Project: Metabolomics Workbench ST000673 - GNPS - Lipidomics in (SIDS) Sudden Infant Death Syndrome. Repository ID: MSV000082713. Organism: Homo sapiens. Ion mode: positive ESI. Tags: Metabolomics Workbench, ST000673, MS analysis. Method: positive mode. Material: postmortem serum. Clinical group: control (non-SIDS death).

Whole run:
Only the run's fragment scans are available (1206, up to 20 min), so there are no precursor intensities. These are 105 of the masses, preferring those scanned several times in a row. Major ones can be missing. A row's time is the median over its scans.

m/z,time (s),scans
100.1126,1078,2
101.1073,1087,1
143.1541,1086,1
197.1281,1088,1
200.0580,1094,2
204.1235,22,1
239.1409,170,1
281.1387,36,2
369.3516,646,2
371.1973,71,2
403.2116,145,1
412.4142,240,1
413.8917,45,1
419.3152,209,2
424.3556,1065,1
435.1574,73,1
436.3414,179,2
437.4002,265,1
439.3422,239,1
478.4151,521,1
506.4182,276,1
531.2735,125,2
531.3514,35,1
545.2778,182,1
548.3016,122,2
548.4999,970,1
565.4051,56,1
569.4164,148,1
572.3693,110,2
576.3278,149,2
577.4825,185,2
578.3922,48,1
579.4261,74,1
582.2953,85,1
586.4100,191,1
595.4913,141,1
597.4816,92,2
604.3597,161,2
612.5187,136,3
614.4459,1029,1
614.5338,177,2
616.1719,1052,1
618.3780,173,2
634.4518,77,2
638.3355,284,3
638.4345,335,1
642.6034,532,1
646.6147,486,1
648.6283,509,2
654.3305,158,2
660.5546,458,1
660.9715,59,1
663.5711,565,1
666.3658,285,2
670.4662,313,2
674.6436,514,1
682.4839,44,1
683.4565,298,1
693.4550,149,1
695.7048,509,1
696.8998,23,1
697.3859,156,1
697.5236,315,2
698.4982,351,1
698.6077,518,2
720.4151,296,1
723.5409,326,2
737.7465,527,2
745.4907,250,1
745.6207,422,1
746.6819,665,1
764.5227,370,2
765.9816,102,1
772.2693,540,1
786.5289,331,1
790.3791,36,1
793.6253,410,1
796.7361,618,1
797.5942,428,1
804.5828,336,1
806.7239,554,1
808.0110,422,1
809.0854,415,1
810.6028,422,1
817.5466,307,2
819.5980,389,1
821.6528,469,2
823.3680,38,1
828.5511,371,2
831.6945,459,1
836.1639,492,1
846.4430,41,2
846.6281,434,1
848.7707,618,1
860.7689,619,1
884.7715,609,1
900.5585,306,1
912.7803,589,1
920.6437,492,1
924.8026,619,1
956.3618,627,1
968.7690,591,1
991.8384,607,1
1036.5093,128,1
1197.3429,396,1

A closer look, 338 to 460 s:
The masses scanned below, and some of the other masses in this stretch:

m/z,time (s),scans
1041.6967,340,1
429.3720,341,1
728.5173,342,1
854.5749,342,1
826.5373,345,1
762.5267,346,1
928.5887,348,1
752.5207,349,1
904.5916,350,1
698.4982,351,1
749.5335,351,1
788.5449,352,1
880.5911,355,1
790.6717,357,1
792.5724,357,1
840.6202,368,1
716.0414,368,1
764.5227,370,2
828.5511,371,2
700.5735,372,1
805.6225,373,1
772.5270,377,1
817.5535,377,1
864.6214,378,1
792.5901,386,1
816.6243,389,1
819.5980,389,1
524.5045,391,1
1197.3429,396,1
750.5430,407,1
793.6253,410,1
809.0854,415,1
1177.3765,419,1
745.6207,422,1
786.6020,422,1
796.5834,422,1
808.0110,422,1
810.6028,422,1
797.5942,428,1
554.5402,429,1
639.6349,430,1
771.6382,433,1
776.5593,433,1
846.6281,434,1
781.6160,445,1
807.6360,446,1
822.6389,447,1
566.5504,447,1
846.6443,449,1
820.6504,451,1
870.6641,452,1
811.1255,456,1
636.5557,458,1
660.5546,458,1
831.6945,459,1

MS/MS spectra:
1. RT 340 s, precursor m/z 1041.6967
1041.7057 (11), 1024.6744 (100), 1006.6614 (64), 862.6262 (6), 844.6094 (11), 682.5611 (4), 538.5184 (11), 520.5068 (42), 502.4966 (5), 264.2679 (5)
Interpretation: Ion C52H101N2O18+, likely [M+NH4]+ of C52H97NO18; structure open.

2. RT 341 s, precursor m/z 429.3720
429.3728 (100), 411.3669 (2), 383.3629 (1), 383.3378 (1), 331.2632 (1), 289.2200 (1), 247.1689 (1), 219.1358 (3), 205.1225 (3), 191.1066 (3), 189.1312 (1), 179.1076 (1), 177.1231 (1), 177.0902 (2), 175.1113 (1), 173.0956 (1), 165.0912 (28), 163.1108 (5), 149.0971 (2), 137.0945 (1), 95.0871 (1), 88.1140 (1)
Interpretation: The ion is C29H49O2+.
Candidates, with the chance of each: Cc1c(C)c2c(c(C)c1O)C=CC(C)(CCCC(C)CCCC(C)CCCC(C)C)O2 as [M+H]+ 12%; Tocopherylquinone, CC1=C(C)C(=O)C(CCC(C)(O)CCCC(C)CCCC(C)CCCC(C)C)=C(C)C1=O as [M+H-H2O]+ 9%; Cc1c(C)c2c(c(C)c1O)CCC(C)(CCCC(C)CCCC(C)CCCC(C)(C)O)O2 as [M+H-H2O]+ 4%; 13-hydroxy-alpha-tocopherol, Cc1c(C)c2c(c(C)c1O)CCC(C)(CCCC(C)CCCC(C)CCCC(C)CO)O2 as [M+H-H2O]+ 3%; not listed 72%
Fragment ions: 149.0971 C10H13O+; 165.0912 C10H13O2+; 175.1113 C12H15O+; 177.0902 C11H13O2+; 191.1066 C12H15O2+; 205.1225 C13H17O2+; 429.3728 C29H49O2+ (precursor)

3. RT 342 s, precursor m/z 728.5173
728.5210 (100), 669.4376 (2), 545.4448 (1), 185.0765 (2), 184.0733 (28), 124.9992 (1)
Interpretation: [M+H]+ of PC 32:3, C40H74NO8P.
Fragment ions: 184.0733 C5H15NO4P+; 728.5210 C40H75NO8P+ (precursor)

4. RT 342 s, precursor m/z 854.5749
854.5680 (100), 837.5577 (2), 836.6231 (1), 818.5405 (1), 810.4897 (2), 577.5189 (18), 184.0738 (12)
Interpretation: Precursor ion composition C43H85NO13P+; no structure assigned.
Fragment ions: 184.0738 C5H15NO4P+; 577.5189 C37H69O4+; 854.5680 C43H85NO13P+ (precursor)

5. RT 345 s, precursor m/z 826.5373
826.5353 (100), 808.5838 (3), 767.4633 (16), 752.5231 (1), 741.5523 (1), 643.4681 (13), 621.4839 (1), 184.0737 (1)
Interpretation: Ion C46H78NNaO8P+, likely [M+Na]+ of C46H78NO8P; structure open.
Fragment ions: 767.4633 C43H69NaO8P+ loss of C3H9N; 826.5353 C46H78NNaO8P+ (precursor)

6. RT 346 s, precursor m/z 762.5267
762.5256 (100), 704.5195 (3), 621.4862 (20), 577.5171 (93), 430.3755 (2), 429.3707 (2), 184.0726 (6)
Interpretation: Level 3: PS 34:1 | C40H76NO10P | [M+H]+.
Fragment ions: 577.5171 C37H69O4+; 621.4862 C34H70O7P+; 762.5256 C40H77NO10P+ (precursor)

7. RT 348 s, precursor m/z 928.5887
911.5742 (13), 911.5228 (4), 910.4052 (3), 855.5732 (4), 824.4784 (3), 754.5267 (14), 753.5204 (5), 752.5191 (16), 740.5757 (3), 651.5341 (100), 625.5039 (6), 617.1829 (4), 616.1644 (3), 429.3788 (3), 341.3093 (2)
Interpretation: phosphatidylinositol; PI 40:6; C49H83O13P; [M+NH4]+.
Fragment ions: 625.5039 C37H69O7+; 754.5267 C38H77NO11P+; 855.5732 C47H84O11P+ loss of C2H3NO2

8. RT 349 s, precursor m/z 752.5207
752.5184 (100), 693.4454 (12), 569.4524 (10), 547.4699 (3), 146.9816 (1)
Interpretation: Ion C40H76NNaO8P+, likely [M+Na]+ of C40H76NO8P; structure open.
Fragment ions: 146.9816 C2H5NaO4P+; 693.4454 C37H67NaO8P+ loss of C3H9N; 752.5184 C40H76NNaO8P+ (precursor)

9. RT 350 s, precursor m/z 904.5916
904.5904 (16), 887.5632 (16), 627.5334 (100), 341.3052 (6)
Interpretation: Ion C47H87NO13P+, likely [M+NH4]+ of C47H83O13P; structure open. Class: Glycerophospholipids.
Fragment ions: 341.3052 C21H41O3+; 627.5334 C41H71O4+; 887.5632 C47H84O13P+ loss of NH3; 904.5904 C47H87NO13P+ (precursor)

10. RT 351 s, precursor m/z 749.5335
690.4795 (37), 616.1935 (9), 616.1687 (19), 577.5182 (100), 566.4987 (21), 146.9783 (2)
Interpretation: Ion C40H78O10P+, likely [M+H]+ of C40H77O10P; structure open. Class: Glycerophospholipids.
Fragment ions: 577.5182 C37H69O4+

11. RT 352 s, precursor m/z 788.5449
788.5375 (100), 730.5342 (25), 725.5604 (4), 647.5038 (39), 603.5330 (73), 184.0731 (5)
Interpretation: Fragments are those of a phosphatidylserine. Mass fits PS 36:2, C42H78NO10P, as [M+H]+.
Fragment ions: 603.5330 C39H71O4+; 647.5038 C36H72O7P+; 730.5342 C40H77NO8P+ loss of C2H2O2; 788.5375 C42H79NO10P+ (precursor)

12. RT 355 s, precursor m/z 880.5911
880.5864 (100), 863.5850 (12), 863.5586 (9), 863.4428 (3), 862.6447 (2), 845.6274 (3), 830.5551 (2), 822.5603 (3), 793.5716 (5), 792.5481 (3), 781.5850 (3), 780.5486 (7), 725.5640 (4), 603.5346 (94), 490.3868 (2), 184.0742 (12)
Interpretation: Lipid: PI 36:2 (C45H83O13P, [M+NH4]+).
Fragment ions: 603.5346 C39H71O4+; 863.5850 C45H86NO12P+•; 880.5864 C45H87NO13P+ (precursor)

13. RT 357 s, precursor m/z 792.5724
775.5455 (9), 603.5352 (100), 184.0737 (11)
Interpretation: PG 36:2, C42H79O10P, [M+NH4]+; phosphatidylglycerol (or its isomer BMP) by its class-specific fragments.
Fragment ions: 603.5352 C39H71O4+; 775.5455 C42H80O10P+ loss of NH3

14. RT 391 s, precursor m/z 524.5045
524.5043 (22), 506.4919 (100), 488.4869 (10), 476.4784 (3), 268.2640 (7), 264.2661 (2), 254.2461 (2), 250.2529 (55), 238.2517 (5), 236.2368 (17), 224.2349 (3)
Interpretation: A weak lead: Cer 33:1;O2, C33H65NO3, [M+H]+.
Fragment ions: 236.2368 C16H30N+; 238.2517 C16H32N+; 250.2529 C17H32N+; 268.2640 C17H34NO+; 506.4919 C33H64NO2+ loss of H2O; 524.5043 C33H66NO3+ (precursor)

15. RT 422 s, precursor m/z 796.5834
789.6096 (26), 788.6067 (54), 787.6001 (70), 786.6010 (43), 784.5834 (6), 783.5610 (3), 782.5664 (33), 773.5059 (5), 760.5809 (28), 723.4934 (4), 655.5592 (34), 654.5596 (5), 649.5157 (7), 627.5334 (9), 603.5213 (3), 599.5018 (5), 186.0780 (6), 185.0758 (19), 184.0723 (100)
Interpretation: The ion is C45H83NO8P+.

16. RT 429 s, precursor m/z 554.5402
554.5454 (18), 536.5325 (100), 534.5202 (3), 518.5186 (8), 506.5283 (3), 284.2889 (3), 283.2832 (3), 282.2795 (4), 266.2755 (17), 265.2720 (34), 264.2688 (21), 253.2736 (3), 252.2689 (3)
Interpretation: Tentative composition C35H70NO3+. The selected precursor is its M+2 isotope peak.

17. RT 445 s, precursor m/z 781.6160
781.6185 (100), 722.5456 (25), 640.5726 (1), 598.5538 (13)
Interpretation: Ion C43H87N2NaO6P+, likely [M+Na]+ of C43H87N2O6P; structure open. Class: Sphingolipids.
Fragment ions: 722.5456 C40H78NNaO6P+ loss of C3H9N; 781.6185 C43H87N2NaO6P+ (precursor)

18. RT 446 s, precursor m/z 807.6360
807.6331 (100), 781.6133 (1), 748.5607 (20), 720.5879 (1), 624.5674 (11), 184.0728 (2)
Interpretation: [M+Na]+ of SM 40:2;O2, C45H89N2O6P.
Fragment ions: 748.5607 C42H80NNaO6P+ loss of C3H9N; 807.6331 C45H89N2NaO6P+ (precursor)

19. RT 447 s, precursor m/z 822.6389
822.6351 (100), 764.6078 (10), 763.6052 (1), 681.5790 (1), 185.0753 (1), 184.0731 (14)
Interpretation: [M+H]+ of PC O-40:5, C48H88NO7P (rule-based lipid annotation).
Fragment ions: 184.0731 C5H15NO4P+; 763.6052 C46H84O6P+ loss of C2H5NO; 764.6078 C46H85O6P+•; 822.6351 C48H89NO7P+ (precursor)

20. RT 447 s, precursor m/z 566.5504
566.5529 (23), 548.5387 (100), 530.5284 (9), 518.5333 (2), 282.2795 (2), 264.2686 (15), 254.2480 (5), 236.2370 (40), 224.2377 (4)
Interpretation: Ion C36H72NO3+, likely [M+H]+ of C36H71NO3; structure open. Class: Sphingolipids.
Fragment ions: 236.2370 C16H30N+; 254.2480 C16H32NO+; 264.2686 C18H34N+; 530.5284 C36H68NO+ loss of 2 H2O; 548.5387 C36H70NO2+ loss of H2O; 566.5529 C36H72NO3+ (precursor)

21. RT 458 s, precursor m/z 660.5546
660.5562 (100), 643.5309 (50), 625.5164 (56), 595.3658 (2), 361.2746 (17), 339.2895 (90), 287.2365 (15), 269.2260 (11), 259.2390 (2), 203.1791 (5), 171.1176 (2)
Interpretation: Ion C41H74NO5+, likely [M+NH4]+ of C41H70O5; structure open.
Fragment ions: 203.1791 C15H23+; 269.2260 C20H29+; 287.2365 C20H31O+; 339.2895 C21H39O3+; 361.2746 C23H37O3+; 625.5164 C41H69O4+ loss of H2O + NH3; 643.5309 C41H71O5+ loss of NH3; 660.5562 C41H74NO5+ (precursor)

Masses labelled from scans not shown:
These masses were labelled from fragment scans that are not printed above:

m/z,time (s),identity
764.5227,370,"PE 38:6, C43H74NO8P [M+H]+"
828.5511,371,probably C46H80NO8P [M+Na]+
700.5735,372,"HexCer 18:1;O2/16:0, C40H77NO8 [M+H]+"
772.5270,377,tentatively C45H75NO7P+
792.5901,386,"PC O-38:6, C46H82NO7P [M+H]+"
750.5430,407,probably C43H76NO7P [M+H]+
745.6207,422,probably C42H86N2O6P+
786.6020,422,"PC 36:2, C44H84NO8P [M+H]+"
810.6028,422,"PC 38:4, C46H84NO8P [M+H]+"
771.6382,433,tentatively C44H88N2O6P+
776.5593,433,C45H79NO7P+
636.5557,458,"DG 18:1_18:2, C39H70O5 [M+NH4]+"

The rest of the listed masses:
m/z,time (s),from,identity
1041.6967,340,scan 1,probably C52H97NO18 [M+NH4]+
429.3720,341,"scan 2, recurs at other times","C29H49O2+ (perhaps background, or a peak's tail)"
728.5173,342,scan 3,"PC 32:3, C40H74NO8P [M+H]+"
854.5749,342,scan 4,C43H85NO13P+
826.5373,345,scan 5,probably C46H78NO8P [M+Na]+
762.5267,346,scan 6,"PS 34:1, C40H76NO10P [M+H]+"
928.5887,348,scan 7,"PI 40:6, C49H83O13P [M+NH4]+"
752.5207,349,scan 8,probably C40H76NO8P [M+Na]+
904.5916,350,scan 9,probably C47H83O13P [M+NH4]+
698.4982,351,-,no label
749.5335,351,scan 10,probably C40H77O10P [M+H]+
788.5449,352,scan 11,"PS 36:2, C42H78NO10P [M+H]+"
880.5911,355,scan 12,"PI 36:2, C45H83O13P [M+NH4]+"
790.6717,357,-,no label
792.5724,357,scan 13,"PG 36:2 or its isomer BMP, C42H79O10P [M+NH4]+"
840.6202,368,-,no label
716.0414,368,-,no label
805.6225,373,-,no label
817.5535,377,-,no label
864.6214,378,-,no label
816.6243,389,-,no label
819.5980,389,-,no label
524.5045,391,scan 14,"tentatively Cer 33:1;O2, C33H65NO3 [M+H]+"
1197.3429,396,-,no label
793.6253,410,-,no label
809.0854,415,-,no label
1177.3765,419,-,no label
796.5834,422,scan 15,probably C45H83NO8P+
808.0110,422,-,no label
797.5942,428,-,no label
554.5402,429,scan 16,perhaps an isotope peak of C35H70NO3+
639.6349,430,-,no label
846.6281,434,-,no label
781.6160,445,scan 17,probably C43H87N2O6P [M+Na]+
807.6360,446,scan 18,"SM 40:2;O2, C45H89N2O6P [M+Na]+"
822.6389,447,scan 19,"PC O-40:5, C48H88NO7P [M+H]+"
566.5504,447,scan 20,probably C36H71NO3 [M+H]+
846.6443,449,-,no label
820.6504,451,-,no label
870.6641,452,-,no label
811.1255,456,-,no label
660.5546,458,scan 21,probably C41H70O5 [M+NH4]+
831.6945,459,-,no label